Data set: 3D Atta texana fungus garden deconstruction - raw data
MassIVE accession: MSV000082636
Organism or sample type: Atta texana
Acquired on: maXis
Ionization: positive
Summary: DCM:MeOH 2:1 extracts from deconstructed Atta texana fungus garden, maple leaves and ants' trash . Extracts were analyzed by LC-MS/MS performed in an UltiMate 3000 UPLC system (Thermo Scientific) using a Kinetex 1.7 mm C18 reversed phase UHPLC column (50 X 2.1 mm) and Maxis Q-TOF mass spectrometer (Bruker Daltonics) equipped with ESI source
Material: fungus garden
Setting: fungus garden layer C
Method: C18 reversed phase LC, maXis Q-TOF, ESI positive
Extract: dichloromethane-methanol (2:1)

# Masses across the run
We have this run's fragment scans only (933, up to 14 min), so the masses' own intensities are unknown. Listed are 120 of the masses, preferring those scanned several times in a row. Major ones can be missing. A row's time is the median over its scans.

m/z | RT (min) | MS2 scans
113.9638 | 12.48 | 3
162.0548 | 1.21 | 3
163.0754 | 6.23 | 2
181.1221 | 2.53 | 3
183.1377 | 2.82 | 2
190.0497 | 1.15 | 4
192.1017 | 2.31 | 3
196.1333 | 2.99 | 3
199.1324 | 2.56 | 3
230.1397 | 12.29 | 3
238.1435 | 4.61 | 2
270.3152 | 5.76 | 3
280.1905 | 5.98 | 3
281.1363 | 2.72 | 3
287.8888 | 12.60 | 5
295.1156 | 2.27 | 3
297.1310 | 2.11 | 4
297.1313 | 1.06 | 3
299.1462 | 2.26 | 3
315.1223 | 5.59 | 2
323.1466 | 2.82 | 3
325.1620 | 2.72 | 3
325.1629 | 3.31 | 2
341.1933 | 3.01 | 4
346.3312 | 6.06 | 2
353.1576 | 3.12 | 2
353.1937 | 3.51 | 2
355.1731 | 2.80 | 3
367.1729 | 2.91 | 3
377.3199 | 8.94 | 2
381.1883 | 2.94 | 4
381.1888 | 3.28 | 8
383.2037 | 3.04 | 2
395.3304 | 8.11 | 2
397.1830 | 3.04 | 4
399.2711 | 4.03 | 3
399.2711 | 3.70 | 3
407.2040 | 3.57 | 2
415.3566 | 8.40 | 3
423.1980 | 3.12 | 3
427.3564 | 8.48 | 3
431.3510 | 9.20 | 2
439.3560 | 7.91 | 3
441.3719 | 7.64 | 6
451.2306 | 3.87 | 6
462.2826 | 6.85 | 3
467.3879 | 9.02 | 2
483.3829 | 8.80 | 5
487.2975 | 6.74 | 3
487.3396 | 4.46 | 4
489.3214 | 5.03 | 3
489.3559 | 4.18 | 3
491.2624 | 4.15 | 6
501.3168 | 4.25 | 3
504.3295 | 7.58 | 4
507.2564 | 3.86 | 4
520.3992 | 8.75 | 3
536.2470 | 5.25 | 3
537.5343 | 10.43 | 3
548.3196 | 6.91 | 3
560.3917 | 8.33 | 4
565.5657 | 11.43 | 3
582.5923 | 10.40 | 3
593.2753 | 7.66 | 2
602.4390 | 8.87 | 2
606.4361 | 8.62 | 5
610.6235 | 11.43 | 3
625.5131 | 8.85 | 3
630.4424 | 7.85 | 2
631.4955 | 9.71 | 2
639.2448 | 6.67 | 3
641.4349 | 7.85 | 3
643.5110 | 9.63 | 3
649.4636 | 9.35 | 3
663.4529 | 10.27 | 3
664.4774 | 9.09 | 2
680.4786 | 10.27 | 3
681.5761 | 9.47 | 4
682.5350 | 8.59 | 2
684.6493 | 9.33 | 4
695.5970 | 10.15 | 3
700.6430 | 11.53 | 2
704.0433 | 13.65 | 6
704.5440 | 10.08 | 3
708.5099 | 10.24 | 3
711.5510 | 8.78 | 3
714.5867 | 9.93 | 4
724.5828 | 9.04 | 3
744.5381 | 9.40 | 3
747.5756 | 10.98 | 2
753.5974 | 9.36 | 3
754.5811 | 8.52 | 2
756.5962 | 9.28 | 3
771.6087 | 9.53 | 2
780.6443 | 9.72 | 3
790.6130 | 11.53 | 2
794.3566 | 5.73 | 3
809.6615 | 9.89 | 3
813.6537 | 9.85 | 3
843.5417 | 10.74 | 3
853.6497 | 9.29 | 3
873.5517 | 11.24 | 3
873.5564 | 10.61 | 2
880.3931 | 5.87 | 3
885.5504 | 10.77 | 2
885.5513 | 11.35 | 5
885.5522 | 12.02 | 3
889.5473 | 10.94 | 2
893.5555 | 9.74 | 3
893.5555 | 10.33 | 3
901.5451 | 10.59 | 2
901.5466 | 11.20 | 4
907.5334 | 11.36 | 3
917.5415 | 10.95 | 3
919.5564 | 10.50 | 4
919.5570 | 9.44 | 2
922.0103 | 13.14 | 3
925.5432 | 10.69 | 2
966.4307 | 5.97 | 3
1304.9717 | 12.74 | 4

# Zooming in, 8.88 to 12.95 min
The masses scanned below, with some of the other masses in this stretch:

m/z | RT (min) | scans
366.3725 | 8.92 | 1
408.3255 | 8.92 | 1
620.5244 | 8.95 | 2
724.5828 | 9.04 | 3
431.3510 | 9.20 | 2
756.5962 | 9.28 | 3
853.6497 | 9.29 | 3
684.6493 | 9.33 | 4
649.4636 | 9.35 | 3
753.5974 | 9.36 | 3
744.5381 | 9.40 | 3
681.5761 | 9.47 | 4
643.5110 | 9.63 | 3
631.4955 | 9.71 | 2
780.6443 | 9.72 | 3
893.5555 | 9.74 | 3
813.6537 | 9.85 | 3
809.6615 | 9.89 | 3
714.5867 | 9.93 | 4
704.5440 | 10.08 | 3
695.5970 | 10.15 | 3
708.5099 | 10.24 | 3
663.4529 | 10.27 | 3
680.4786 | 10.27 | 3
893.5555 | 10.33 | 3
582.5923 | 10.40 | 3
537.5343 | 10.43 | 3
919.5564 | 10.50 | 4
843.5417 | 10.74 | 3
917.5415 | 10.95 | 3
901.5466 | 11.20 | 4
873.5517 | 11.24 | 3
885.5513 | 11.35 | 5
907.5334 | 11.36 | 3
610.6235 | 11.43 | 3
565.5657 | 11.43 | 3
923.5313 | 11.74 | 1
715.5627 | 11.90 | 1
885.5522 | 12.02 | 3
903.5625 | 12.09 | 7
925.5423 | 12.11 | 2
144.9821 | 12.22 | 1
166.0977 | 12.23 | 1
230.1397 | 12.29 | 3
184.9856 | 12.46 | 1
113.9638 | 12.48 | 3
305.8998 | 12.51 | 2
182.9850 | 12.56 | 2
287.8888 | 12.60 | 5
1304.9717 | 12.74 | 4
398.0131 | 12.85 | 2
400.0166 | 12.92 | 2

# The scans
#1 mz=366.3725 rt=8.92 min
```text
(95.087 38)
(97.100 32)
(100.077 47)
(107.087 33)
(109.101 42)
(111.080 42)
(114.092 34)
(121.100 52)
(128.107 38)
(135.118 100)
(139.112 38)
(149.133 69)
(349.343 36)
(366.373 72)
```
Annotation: Best ion formula, uncertain: C24H48NO+. This ion alone may not settle the call. (p = 0.83).
Peak assignments:
- 366.373 precursor
- 149.133 C11H17+
- 139.112 C9H15O+
- 135.118 C10H15+
- 128.107 C7H14NO+
- 114.092 C6H12NO+
- 111.080 C7H11O+
- 109.101 C8H13+
- 97.100 C7H13+

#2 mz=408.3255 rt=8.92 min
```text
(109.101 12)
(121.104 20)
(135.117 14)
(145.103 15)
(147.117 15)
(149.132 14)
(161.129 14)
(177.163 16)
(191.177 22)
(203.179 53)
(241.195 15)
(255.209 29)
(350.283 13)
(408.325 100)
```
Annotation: By mass alone: 149.132 C11H17+, 147.117 C11H15+, 135.117 C10H15+, 109.101 C8H13+. No confident formula. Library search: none.

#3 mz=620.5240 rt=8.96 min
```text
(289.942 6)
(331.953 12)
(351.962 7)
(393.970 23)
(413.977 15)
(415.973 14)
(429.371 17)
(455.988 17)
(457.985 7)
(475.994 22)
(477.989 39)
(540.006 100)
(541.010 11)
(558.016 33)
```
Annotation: Best ion formula, uncertain: C38H70NO5+. Much of the strong signal is not assigned to this ion.

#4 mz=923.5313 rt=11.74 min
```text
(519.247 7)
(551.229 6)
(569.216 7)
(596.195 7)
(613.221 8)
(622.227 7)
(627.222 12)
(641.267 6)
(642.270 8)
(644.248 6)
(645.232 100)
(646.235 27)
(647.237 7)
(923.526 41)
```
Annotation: Likely formula C55H72N4O7 ([M+Na]+, ion C55H72N4NaO7+). A better scan would help confirm this. (p = 0.70).
Peak assignments:
- 923.526 precursor
- 641.267 C40H37N2O6+
- 627.222 C35H32N4NaO6+

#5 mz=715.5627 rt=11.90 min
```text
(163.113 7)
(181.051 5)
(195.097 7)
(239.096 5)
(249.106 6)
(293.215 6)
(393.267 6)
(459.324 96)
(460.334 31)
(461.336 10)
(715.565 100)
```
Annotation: Best ion formula, uncertain: C46H76NaO4+. (p = 0.58).
Peak assignments:
- 715.565 precursor
- 459.324 C30H44NaO2+

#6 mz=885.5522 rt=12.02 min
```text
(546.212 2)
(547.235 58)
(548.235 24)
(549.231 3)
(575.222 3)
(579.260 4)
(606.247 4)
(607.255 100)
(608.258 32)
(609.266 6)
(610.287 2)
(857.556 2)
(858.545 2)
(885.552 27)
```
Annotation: Likely formula C55H72N4O6 ([M+H]+, ion C55H73N4O6+). (p = 0.89). Class: Tetrapyrroles and derivatives.
Peak assignments:
- 885.552 precursor
- 607.255 C35H35N4O6+
- 547.235 C33H31N4O4+

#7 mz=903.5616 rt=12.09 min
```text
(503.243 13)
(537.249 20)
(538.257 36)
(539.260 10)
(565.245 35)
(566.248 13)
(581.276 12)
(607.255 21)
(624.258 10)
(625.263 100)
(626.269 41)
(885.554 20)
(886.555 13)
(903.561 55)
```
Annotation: Best ion formula, uncertain: C55H75N4O7+. This ion alone may not settle the call. (p = 0.75).
Peak assignments:
- 903.561 precursor
- 886.555 C55H74N4O6+•
- 885.554 C55H73N4O6+ (loss of H2O)
- 625.263 C35H37N4O7+
- 624.258 C35H36N4O7+•
- 607.255 C35H35N4O6+
- 581.276 C34H37N4O5+
- 565.245 C33H33N4O5+
- 537.249 C32H33N4O4+

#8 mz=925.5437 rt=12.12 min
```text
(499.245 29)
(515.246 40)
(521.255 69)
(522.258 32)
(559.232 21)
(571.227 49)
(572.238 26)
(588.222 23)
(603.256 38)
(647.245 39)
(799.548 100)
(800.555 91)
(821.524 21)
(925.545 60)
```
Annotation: Best ion formula, uncertain: C55H74N4NaO7+. (p = 0.78).
Peak assignments:
- 925.545 precursor
- 647.245 C35H36N4NaO7+
- 603.256 C34H36N4NaO5+
- 588.222 C34H33N2NaO6+•
- 571.227 C30H34N3NaO7+•

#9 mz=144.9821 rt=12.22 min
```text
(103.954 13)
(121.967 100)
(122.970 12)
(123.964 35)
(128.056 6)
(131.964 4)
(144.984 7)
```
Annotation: Likely inorganic or metal-containing ion. (p = 0.80)

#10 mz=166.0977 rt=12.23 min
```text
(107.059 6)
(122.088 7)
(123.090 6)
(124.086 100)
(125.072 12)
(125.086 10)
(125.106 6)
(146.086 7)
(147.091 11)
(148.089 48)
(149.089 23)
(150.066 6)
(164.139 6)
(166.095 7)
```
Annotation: Likely formula C8H11N3O ([M+H]+, ion C8H12N3O+). A better scan would help confirm this. (p = 0.77).
Peak assignments:
- 150.066 C7H8N3O+ (loss of CH4)
- 125.072 C6H9N2O+ (loss of C2H3N)
- 124.086 C6H10N3+ (loss of C2H2O)
- 107.059 C6H7N2+ (loss of C2H5NO)

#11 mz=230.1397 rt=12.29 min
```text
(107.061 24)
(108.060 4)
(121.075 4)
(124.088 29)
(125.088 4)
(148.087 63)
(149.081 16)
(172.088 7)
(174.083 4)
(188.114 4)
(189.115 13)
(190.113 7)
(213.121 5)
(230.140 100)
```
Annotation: Likely formula C12H15N5 ([M+H]+, ion C12H16N5+). (p = 0.92). Class: Diazines. A better scan would help confirm this.
Peak assignments:
- 230.140 precursor
- 172.088 C10H10N3+ (loss of C2H6N2)
- 148.087 C8H10N3+ (loss of C4H6N2)
- 124.088 C6H10N3+
- 121.075 C7H9N2+
- 107.061 C6H7N2+
Candidates for C12H15N5 [M+H]+, with the chance of each:
- 0.34 Cc1cc(Nc2cc(C)nc(C)n2)nc(C)n1
- 0.66 none of these

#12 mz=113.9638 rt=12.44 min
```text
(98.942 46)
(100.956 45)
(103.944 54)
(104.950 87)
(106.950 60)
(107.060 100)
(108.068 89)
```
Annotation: Likely inorganic or metal-containing ion. A better scan would help confirm this. (p = 0.78)

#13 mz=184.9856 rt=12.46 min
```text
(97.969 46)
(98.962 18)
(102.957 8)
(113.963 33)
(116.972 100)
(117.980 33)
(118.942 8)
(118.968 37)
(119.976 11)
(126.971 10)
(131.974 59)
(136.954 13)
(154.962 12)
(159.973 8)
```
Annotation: Likely inorganic or metal-containing ion. (p = 0.80)

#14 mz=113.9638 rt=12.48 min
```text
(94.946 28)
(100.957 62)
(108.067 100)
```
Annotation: Likely inorganic or metal-containing ion. (p = 0.80)

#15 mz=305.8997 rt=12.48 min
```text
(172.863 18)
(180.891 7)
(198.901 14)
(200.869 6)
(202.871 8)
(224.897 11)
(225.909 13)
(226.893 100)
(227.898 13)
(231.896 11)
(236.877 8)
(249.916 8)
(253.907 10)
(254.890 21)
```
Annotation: Likely inorganic or metal-containing ion. (p = 0.65)

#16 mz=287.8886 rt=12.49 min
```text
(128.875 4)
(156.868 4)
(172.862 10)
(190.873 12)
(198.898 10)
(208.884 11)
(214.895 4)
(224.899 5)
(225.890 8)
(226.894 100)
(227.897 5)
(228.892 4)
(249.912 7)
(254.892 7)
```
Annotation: Likely inorganic or metal-containing ion. (p = 0.80)

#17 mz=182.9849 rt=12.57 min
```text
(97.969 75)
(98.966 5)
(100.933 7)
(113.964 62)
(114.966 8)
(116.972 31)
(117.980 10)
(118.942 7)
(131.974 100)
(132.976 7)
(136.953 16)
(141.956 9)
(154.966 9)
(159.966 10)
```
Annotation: Likely inorganic or metal-containing ion. (p = 0.80)

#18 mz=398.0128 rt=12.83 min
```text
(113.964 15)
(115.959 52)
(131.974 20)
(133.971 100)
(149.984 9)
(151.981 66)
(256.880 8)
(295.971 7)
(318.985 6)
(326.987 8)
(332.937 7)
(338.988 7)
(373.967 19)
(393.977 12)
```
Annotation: Likely inorganic or metal-containing ion. (p = 0.80)

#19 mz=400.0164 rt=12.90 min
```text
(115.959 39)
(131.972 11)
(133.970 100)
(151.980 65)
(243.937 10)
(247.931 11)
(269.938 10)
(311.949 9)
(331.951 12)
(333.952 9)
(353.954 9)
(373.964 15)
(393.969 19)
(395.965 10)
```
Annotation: Likely inorganic or metal-containing ion. (p = 0.80)

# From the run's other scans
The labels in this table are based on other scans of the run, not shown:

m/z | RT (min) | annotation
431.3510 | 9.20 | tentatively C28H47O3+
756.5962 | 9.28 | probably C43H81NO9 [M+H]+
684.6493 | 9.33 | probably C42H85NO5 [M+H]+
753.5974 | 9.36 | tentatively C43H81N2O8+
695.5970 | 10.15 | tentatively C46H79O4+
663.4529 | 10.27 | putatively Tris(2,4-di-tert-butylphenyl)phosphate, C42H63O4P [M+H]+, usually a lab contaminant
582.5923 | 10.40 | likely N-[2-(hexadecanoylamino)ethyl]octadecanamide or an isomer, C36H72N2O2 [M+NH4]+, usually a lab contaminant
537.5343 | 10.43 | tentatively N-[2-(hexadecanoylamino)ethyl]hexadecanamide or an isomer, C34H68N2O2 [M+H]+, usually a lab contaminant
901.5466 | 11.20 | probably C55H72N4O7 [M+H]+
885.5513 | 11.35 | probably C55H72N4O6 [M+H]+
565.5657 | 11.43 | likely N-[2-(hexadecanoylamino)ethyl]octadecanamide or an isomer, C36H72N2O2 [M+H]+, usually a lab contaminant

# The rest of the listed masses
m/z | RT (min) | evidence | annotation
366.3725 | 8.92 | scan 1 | tentatively C24H48NO+
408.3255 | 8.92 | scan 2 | unlabelled
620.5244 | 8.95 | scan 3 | tentatively C38H70NO5+ (the spectrum may be mixed)
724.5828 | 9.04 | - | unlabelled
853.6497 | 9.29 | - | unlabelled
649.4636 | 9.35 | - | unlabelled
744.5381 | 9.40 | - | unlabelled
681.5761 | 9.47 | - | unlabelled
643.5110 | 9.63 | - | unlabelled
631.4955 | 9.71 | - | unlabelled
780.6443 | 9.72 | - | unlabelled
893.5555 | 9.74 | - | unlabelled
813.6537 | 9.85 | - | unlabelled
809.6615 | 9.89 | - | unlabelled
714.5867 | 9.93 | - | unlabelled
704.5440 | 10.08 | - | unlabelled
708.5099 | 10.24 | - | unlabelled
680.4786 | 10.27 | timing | probably [M+NH4]+ of the molecule that gives 663.4529 (putatively Tris(2,4-di-tert-butylphenyl)phosphate), usually a lab contaminant
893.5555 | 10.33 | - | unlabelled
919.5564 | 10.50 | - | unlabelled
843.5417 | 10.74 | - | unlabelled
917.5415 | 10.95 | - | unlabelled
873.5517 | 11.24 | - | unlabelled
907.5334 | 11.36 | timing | probably [M+Na]+ of the molecule that gives 885.5513 (C55H72N4O6)
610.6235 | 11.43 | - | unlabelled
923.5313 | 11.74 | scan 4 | probably C55H72N4O7 [M+Na]+
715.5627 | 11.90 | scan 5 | tentatively C46H76NaO4+
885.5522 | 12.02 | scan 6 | probably C55H72N4O6 [M+H]+
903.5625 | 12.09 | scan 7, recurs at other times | tentatively C55H75N4O7+ (perhaps background, or a peak's tail)
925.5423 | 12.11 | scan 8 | tentatively C55H74N4NaO7+
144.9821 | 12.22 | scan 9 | probably an inorganic or metal-containing ion
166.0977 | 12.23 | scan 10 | probably C8H11N3O [M+H]+
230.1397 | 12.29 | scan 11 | probably C12H15N5 [M+H]+
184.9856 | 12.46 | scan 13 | probably an inorganic or metal-containing ion
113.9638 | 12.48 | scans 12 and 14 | probably an inorganic or metal-containing ion
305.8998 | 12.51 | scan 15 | probably an inorganic or metal-containing ion
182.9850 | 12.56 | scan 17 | probably an inorganic or metal-containing ion
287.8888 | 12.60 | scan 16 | probably an inorganic or metal-containing ion
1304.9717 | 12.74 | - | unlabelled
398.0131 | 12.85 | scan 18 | probably an inorganic or metal-containing ion
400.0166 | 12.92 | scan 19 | probably an inorganic or metal-containing ion

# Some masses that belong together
- At 10.27 min, 2 masses probably come from one molecule, putatively Tris(2,4-di-tert-butylphenyl)phosphate (C42H63O4P), usually a lab contaminant: 663.4529 [M+H]+ and 680.4786 [M+NH4]+.
- At 11.35 min, 2 masses probably come from one molecule, C55H72N4O6: 885.5513 [M+H]+ and 907.5334 [M+Na]+.